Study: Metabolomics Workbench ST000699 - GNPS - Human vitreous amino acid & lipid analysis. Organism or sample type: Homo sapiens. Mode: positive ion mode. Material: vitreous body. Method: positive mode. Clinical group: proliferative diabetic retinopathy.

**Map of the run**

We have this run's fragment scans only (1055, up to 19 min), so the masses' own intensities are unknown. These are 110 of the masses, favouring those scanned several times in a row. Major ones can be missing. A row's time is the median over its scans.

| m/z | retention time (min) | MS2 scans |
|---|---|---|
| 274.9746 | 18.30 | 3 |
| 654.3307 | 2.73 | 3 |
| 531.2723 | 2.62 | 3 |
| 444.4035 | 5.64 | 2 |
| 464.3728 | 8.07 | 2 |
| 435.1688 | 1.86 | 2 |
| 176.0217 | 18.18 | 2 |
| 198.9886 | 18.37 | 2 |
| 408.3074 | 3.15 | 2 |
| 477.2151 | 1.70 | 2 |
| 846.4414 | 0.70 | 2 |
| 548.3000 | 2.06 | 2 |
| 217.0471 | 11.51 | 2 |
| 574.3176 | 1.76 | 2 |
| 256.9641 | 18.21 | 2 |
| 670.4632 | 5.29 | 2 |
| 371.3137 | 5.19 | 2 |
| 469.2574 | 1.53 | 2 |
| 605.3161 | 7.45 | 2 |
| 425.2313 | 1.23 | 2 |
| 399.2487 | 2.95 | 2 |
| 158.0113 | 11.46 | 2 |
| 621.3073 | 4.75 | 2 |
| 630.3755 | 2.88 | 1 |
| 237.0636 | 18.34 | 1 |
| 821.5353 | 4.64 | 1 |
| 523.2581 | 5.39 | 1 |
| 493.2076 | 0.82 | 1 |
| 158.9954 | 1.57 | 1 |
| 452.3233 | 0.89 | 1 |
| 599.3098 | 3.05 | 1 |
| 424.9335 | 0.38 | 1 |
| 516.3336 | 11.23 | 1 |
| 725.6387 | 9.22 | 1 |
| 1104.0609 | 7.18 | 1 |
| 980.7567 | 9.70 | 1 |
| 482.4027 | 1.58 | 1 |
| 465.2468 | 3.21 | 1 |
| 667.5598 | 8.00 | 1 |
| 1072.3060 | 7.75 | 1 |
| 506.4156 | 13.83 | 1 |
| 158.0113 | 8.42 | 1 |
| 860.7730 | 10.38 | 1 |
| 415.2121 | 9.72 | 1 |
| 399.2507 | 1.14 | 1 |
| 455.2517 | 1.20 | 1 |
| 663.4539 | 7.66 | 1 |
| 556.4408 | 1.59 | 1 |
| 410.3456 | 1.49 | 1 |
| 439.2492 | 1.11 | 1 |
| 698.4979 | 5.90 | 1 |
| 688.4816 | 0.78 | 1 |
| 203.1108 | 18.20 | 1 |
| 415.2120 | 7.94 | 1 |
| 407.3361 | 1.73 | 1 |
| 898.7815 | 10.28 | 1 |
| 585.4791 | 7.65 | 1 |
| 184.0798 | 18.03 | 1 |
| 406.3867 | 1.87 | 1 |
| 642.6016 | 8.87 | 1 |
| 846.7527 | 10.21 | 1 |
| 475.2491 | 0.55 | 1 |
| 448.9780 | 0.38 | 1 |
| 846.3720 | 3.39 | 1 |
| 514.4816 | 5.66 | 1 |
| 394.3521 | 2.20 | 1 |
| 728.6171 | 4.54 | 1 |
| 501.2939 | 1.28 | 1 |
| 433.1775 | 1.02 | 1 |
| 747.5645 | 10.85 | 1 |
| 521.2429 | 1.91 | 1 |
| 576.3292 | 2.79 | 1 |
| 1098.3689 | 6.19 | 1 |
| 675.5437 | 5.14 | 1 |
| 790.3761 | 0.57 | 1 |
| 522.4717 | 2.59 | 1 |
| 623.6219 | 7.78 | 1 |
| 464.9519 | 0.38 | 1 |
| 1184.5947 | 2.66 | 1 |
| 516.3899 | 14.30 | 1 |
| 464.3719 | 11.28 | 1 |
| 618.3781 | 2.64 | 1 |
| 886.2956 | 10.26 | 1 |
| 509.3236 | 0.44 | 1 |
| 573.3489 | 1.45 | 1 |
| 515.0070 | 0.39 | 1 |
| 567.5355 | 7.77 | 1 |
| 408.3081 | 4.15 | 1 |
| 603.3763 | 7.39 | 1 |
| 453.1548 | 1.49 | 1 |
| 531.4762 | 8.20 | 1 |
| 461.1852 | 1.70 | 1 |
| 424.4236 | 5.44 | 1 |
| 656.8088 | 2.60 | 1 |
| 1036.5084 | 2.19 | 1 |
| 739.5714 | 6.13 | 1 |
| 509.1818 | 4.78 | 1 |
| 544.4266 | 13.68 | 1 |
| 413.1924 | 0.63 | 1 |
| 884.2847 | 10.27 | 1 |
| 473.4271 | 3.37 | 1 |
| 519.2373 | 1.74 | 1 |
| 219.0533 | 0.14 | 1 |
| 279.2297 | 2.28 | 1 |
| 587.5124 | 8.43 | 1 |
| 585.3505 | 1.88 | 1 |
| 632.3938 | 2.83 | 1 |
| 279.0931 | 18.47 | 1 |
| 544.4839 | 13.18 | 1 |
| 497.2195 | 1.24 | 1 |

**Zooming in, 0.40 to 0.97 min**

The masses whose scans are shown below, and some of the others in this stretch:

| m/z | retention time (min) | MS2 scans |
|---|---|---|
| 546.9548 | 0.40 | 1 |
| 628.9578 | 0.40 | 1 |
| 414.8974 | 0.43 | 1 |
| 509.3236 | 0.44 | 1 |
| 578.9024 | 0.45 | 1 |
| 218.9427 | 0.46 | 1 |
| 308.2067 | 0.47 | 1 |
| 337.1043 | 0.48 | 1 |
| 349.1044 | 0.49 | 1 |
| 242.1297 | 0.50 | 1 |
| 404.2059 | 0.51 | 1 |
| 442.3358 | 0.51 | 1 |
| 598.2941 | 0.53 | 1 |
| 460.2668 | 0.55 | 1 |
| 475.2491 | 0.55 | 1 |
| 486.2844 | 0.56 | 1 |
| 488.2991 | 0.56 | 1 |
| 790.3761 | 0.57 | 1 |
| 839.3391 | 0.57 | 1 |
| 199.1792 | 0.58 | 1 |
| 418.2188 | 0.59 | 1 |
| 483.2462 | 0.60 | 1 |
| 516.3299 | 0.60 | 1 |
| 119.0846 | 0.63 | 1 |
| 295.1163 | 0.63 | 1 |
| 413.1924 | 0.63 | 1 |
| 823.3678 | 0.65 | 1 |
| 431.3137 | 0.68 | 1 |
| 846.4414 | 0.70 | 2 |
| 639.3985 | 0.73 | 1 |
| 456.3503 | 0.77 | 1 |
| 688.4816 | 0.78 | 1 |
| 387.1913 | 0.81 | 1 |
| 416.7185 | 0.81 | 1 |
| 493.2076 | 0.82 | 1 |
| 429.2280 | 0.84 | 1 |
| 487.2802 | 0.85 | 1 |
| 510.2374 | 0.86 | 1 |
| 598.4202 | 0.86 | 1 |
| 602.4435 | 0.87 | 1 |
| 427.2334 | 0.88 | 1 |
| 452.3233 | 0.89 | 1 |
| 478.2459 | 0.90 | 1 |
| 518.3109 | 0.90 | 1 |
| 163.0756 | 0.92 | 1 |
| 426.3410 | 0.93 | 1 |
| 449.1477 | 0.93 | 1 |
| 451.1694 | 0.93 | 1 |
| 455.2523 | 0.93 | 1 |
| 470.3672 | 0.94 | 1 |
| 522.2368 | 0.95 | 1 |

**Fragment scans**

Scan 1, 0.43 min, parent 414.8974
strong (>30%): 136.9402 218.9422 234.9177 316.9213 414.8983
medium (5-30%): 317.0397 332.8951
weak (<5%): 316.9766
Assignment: Likely inorganic or metal-containing ion.

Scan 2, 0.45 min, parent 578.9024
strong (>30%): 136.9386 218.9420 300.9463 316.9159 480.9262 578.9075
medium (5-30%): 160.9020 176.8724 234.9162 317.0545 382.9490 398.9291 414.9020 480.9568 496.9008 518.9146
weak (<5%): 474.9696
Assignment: Likely inorganic or metal-containing ion.

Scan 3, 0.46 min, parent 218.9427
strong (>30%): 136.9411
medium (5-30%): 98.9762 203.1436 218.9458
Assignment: Likely inorganic or metal-containing ion.

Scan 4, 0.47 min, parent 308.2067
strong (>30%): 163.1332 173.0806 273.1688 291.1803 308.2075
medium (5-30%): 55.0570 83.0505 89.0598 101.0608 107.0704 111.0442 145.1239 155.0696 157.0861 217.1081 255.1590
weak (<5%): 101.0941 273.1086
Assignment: Composition C14H30NO6+; not identified further.
Fragment ions:
89.0598 = C4H9O2+
101.0608 = C5H9O2+
107.0704 = C4H11O3+
111.0442 = C6H7O2+
155.0696 = C8H11O3+
157.0861 = C8H13O3+
163.1332 = C8H19O3+ loss of C6H11NO3
255.1590 = C14H23O4+ loss of 2 H2O + NH3
273.1688 = C14H25O5+ loss of H2O + NH3
291.1803 = C14H27O6+ loss of NH3
308.2075 = precursor

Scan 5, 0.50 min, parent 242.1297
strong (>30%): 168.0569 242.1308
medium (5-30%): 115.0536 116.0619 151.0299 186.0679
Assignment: [M+H]+ of threo-Dihydrobupropion (C13H20ClNO); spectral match. CC(NC(C)(C)C)C(O)c1cccc(Cl)c1 A positional isomer or stereoisomer could give the same spectrum.
Fragment ions:
115.0536 = C9H7+
116.0619 = C9H8+•
168.0569 = C9H11ClN+ loss of C4H10O
186.0679 = C9H13ClNO+ from *NC(C)C(O)c1cccc(Cl)c1
242.1308 = precursor

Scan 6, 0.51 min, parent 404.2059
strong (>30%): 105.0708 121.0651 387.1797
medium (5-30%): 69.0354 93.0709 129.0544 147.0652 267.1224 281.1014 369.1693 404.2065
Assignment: C22H30NO6+; most likely C22H26O6 as [M+NH4]+. No structure assigned.
Fragment ions:
93.0709 = C7H9+
105.0708 = C8H9+
121.0651 = C8H9O+
129.0544 = C6H9O3+
147.0652 = C6H11O4+
267.1224 = C14H19O5+ loss of C8H11NO
281.1014 = C14H17O6+ loss of C8H13N
369.1693 = C22H25O5+ loss of H2O + NH3
387.1797 = C22H27O6+ loss of NH3
404.2065 = precursor
Possible structures for C22H26O6 [M+NH4]+ (probability):
Cc1ccc(C2OC3COC(c4ccc(C)cc4)OC3C(C(O)CO)O2)cc1: 0.47
Cc1cccc(C2OC3COC(c4cccc(C)c4)OC3C(C(O)CO)O2)c1: 0.06
Cc1ccccc1C1OC2COC(c3ccccc3C)OC2C(C(O)CO)O1: 0.05
Cc1ccc(C2OCC(C3OC(c4ccc(C)cc4)OC3C(O)CO)O2)cc1: 0.04
none of these: 0.38

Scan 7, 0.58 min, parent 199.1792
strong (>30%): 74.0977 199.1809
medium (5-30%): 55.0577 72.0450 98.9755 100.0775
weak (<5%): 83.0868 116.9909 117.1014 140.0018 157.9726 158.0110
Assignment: Composition C11H23N2O+; not identified further. A better scan would help confirm this.

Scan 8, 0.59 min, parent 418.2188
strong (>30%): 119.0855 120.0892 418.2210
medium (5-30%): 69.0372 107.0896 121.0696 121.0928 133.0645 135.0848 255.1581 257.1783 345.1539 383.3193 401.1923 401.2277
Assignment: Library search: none. Candidate ion formulas, none certain: C18H32N3O8+, score 0.50. Under C18H32N3O8+: peaks explained: 401.1923 C18H29N2O8+, 345.1539 C16H25O8+, 133.0645 C9H9O+, 119.0855 C9H11+. Neutral losses: NH3 to 401.1923.

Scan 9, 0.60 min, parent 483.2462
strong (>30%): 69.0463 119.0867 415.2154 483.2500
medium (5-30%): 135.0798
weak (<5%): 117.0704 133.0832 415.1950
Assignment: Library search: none. No confident formula. Low-mass fragments fit 119.0867 C9H11+, 117.0704 C9H9+.

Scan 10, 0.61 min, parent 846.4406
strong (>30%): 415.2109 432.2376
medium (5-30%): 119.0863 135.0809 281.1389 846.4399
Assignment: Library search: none. No confident formula. Low-mass fragments fit 135.0809 C9H11O+, 119.0863 C9H11+.

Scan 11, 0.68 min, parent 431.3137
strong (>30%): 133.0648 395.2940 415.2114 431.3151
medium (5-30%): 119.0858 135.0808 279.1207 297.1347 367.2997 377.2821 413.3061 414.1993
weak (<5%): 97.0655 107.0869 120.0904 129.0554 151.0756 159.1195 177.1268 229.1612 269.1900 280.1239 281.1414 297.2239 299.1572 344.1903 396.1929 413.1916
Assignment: [M+H]+ of C27H42O4, probably CC(CCCC(C)C1CCC2C3C(O)CC4=CC(=O)CCC4(C)C3CCC12C)C(=O)O. Likely class: Steroids and steroid derivatives.
Fragment ions:
97.0655 = C6H9O+
119.0858 = C9H11+
129.0554 = C6H9O3+
133.0648 = C9H9O+
135.0808 = C9H11O+
151.0756 = C9H11O2+
177.1268 = C12H17O+
269.1900 = C19H25O+ loss of C8H18O3
367.2997 = C26H39O+ loss of CH2O2 + H2O
377.2821 = C27H37O+ loss of 3 H2O
395.2940 = C27H39O2+ loss of 2 H2O
413.3061 = C27H41O3+ loss of H2O
431.3151 = precursor
Possible structures for C27H42O4 [M+H]+ (probability):
CC(CCCC(C)C1CCC2C3C(O)CC4=CC(=O)CCC4(C)C3CCC12C)C(=O)O: 0.74
CC(CCCC(C)C1(O)CCC2C3CCC4=CC(=O)CCC4(C)C3CCC21C)C(=O)O: 0.04
none of these: 0.22

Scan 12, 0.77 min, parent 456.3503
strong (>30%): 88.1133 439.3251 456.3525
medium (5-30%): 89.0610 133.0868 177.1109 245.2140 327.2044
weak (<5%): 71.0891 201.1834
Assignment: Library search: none. No confident formula. Neutral losses: NH3 to 439.3251. Low-mass fragments fit 133.0868 C6H13O3+. Often a marker: 133.0868 (polyethylene glycol unit); isomers are possible.

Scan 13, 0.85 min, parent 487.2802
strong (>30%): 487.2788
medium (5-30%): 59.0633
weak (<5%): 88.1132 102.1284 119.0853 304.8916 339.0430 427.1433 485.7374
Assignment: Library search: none. No confident formula. Low-mass fragments fit 119.0853 C9H11+, 102.1284 C6H16N+, 88.1132 C5H14N+.

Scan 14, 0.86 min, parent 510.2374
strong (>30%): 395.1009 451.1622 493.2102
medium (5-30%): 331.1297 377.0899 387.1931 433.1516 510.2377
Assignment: C22H42NO8P2+; most likely C22H38O8P2 as [M+NH4]+. No structure assigned. A better scan would help confirm this.
Fragment ions:
395.1009 = C15H25O8P2+ loss of C7H17N
433.1516 = C19H31O7P2+
451.1622 = C19H33O8P2+ loss of C3H9N
493.2102 = C22H39O8P2+ loss of NH3
510.2377 = precursor

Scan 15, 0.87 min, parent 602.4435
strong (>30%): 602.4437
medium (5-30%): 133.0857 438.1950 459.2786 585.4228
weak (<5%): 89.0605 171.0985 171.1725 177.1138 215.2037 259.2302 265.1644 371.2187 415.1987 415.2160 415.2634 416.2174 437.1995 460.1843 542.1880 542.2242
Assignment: [M+NH4]+ of C29H60O11; best candidate, uncertain: CCCCCCCCCOCCOCCOCCOCCOCCOCCOCCOCCOCCOCCO.
Fragment ions:
89.0605 = C4H9O2+
133.0857 = C6H13O3+
177.1138 = C11H15NO+•
259.2302 = C18H29N+•
265.1644 = C12H25O6+
459.2786 = C20H43O11+ loss of C9H21N
585.4228 = C29H61O11+ loss of NH3
602.4437 = precursor
Possible structures for C29H60O11 [M+NH4]+ (probability):
CCCCCCCCCOCCOCCOCCOCCOCCOCCOCCOCCOCCOCCO: 0.53
none of these: 0.47

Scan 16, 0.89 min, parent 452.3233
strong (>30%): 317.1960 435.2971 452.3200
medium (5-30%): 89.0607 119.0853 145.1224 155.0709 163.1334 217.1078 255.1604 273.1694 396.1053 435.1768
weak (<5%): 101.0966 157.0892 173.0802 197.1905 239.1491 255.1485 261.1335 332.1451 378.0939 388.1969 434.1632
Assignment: Composition C22H46NO8+; not identified further.
Fragment ions:
89.0607 = C4H9O2+
101.0966 = C6H13O+
119.0853 = C9H11+
145.1224 = C8H17O2+
155.0709 = C8H11O3+
163.1334 = C8H19O3+
173.0802 = C8H13O4+
197.1905 = C13H25O+
217.1078 = C10H17O5+
239.1491 = C10H23O6+
435.2971 = C22H43O8+ loss of NH3
452.3200 = precursor

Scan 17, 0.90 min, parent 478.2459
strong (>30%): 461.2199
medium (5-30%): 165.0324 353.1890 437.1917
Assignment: [M+H]+ of C26H31N5O4, probably ensifentrine, COc1cc2c(cc1OC)-c1cc(=Nc3c(C)cc(C)cc3C)n(CCNC(N)=O)c(=O)n1CC2.
Fragment ions:
353.1890 = C24H23N3+•
461.2199 = C26H29N4O4+ loss of NH3
Possible structures for C26H31N5O4 [M+H]+ (probability):
ensifentrine, COc1cc2c(cc1OC)-c1cc(=Nc3c(C)cc(C)cc3C)n(CCNC(N)=O)c(=O)n1CC2: 0.77
none of these: 0.23

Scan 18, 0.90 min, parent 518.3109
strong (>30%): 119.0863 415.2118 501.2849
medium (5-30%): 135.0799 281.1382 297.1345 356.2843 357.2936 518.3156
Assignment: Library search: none. No confident formula. Neutral losses: NH3 to 501.2849. Low-mass fragments fit 119.0863 C9H11+.

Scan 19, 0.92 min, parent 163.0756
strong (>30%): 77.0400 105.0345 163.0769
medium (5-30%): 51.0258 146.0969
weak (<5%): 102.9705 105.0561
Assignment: Best ion formula, uncertain: C10H11O2+. This spectrum alone may not be enough to confirm it.
Fragment ions:
105.0345 = C7H5O+ loss of C3H6O
163.0769 = precursor
Possible structures for C10H10O2 [M+H]+ (probability):
Allyl benzoate, C=CCOC(=O)c1ccccc1: 0.20
Benzoylacetone, CC(=O)CC(=O)c1ccccc1: 0.04
cyclopropyl benzoate, O=C(OC1CC1)c1ccccc1: 0.03
none of these: 0.73

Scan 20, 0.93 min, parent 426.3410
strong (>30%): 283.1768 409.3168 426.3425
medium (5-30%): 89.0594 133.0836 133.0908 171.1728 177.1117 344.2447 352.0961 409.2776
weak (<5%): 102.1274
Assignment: C21H48NO7+; most likely C21H44O7 as [M+NH4]+. No structure assigned.
Fragment ions:
89.0594 = C4H9O2+
177.1117 = C8H17O4+
283.1768 = C12H27O7+ loss of C9H21N
409.3168 = C21H45O7+ loss of NH3
426.3425 = precursor
Possible structures for C21H44O7 [M+NH4]+ (probability):
CCCCCCCCCOCCOCCOCCOCCOCCOCCO: 0.45
none of these: 0.55

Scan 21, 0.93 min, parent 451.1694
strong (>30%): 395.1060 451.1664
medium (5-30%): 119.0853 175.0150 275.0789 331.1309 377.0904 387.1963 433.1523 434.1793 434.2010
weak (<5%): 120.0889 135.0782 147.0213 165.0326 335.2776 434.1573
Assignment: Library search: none. No confident formula. Neutral losses: C4H8 to 395.1060. Low-mass fragments fit 119.0853 C9H11+.

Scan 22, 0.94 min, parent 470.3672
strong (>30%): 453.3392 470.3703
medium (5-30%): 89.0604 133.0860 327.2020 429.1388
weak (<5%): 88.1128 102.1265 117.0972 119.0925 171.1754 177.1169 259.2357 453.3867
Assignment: C23H52NO8+; most likely C23H48O8 as [M+NH4]+. No structure assigned.

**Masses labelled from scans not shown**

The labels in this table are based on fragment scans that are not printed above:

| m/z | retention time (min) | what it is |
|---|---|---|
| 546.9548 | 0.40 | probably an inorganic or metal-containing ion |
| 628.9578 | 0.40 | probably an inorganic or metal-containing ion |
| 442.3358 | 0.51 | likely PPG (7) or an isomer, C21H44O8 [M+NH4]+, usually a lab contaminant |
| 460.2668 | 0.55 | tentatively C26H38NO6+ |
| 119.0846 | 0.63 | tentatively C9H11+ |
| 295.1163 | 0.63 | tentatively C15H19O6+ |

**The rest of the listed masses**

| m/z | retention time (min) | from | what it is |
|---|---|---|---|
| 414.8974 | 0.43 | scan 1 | probably an inorganic or metal-containing ion |
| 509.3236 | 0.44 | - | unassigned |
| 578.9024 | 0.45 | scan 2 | probably an inorganic or metal-containing ion |
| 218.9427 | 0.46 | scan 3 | probably an inorganic or metal-containing ion |
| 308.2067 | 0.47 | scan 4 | C14H30NO6+ |
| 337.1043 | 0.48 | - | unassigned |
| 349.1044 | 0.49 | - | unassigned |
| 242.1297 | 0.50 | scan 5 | putatively threo-Dihydrobupropion, C13H20ClNO [M+H]+ |
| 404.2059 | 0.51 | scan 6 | probably C22H26O6 [M+NH4]+ |
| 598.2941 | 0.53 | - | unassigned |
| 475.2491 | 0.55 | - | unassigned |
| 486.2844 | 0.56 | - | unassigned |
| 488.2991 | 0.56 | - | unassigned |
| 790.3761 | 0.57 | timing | probably [2M+NH4]+ of the molecule that gives 404.2059 (C22H26O6) |
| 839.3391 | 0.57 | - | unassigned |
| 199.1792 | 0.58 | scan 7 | probably C11H23N2O+ |
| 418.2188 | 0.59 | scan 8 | unassigned |
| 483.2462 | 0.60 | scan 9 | unassigned |
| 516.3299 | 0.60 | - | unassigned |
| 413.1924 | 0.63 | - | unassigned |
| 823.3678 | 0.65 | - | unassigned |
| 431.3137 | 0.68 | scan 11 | likely CC(CCCC(C)C1CCC2C3C(O)CC4=CC(=O)CCC4(C)C3CCC12C)C(=O)O, C27H42O4 [M+H]+ |
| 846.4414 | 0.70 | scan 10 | unassigned |
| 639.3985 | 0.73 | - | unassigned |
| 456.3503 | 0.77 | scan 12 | unassigned |
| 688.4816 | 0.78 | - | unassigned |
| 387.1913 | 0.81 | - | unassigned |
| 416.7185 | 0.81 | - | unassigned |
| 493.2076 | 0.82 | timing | probably [M+H]+ of the molecule that gives 510.2374 (C22H38O8P2) |
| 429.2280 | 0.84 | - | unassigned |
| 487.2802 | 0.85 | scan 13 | unassigned |
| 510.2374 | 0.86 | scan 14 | probably C22H38O8P2 [M+NH4]+ |
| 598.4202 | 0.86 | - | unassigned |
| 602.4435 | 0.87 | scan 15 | tentatively CCCCCCCCCOCCOCCOCCOCCOCCOCCOCCOCCOCCOCCO, C29H60O11 [M+NH4]+, usually a lab contaminant |
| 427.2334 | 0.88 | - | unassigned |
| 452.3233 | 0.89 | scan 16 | C22H46NO8+ |
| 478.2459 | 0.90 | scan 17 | likely ensifentrine, C26H31N5O4 [M+H]+ |
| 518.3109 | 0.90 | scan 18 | unassigned |
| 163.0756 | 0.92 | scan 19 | tentatively C10H11O2+ |
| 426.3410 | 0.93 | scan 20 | probably C21H44O7 [M+NH4]+ |
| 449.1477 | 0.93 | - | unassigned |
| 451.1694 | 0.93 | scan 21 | unassigned |
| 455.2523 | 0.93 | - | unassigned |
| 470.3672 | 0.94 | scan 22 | probably C23H48O8 [M+NH4]+ |
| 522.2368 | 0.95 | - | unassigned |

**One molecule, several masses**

- At 0.51 min, 2 masses probably come from one molecule, C22H26O6: 404.2059 [M+NH4]+ and 790.3761 [2M+NH4]+.
- At 0.86 min, 2 masses probably come from one molecule, C22H38O8P2: 510.2374 [M+NH4]+ and 493.2076 [M+H]+.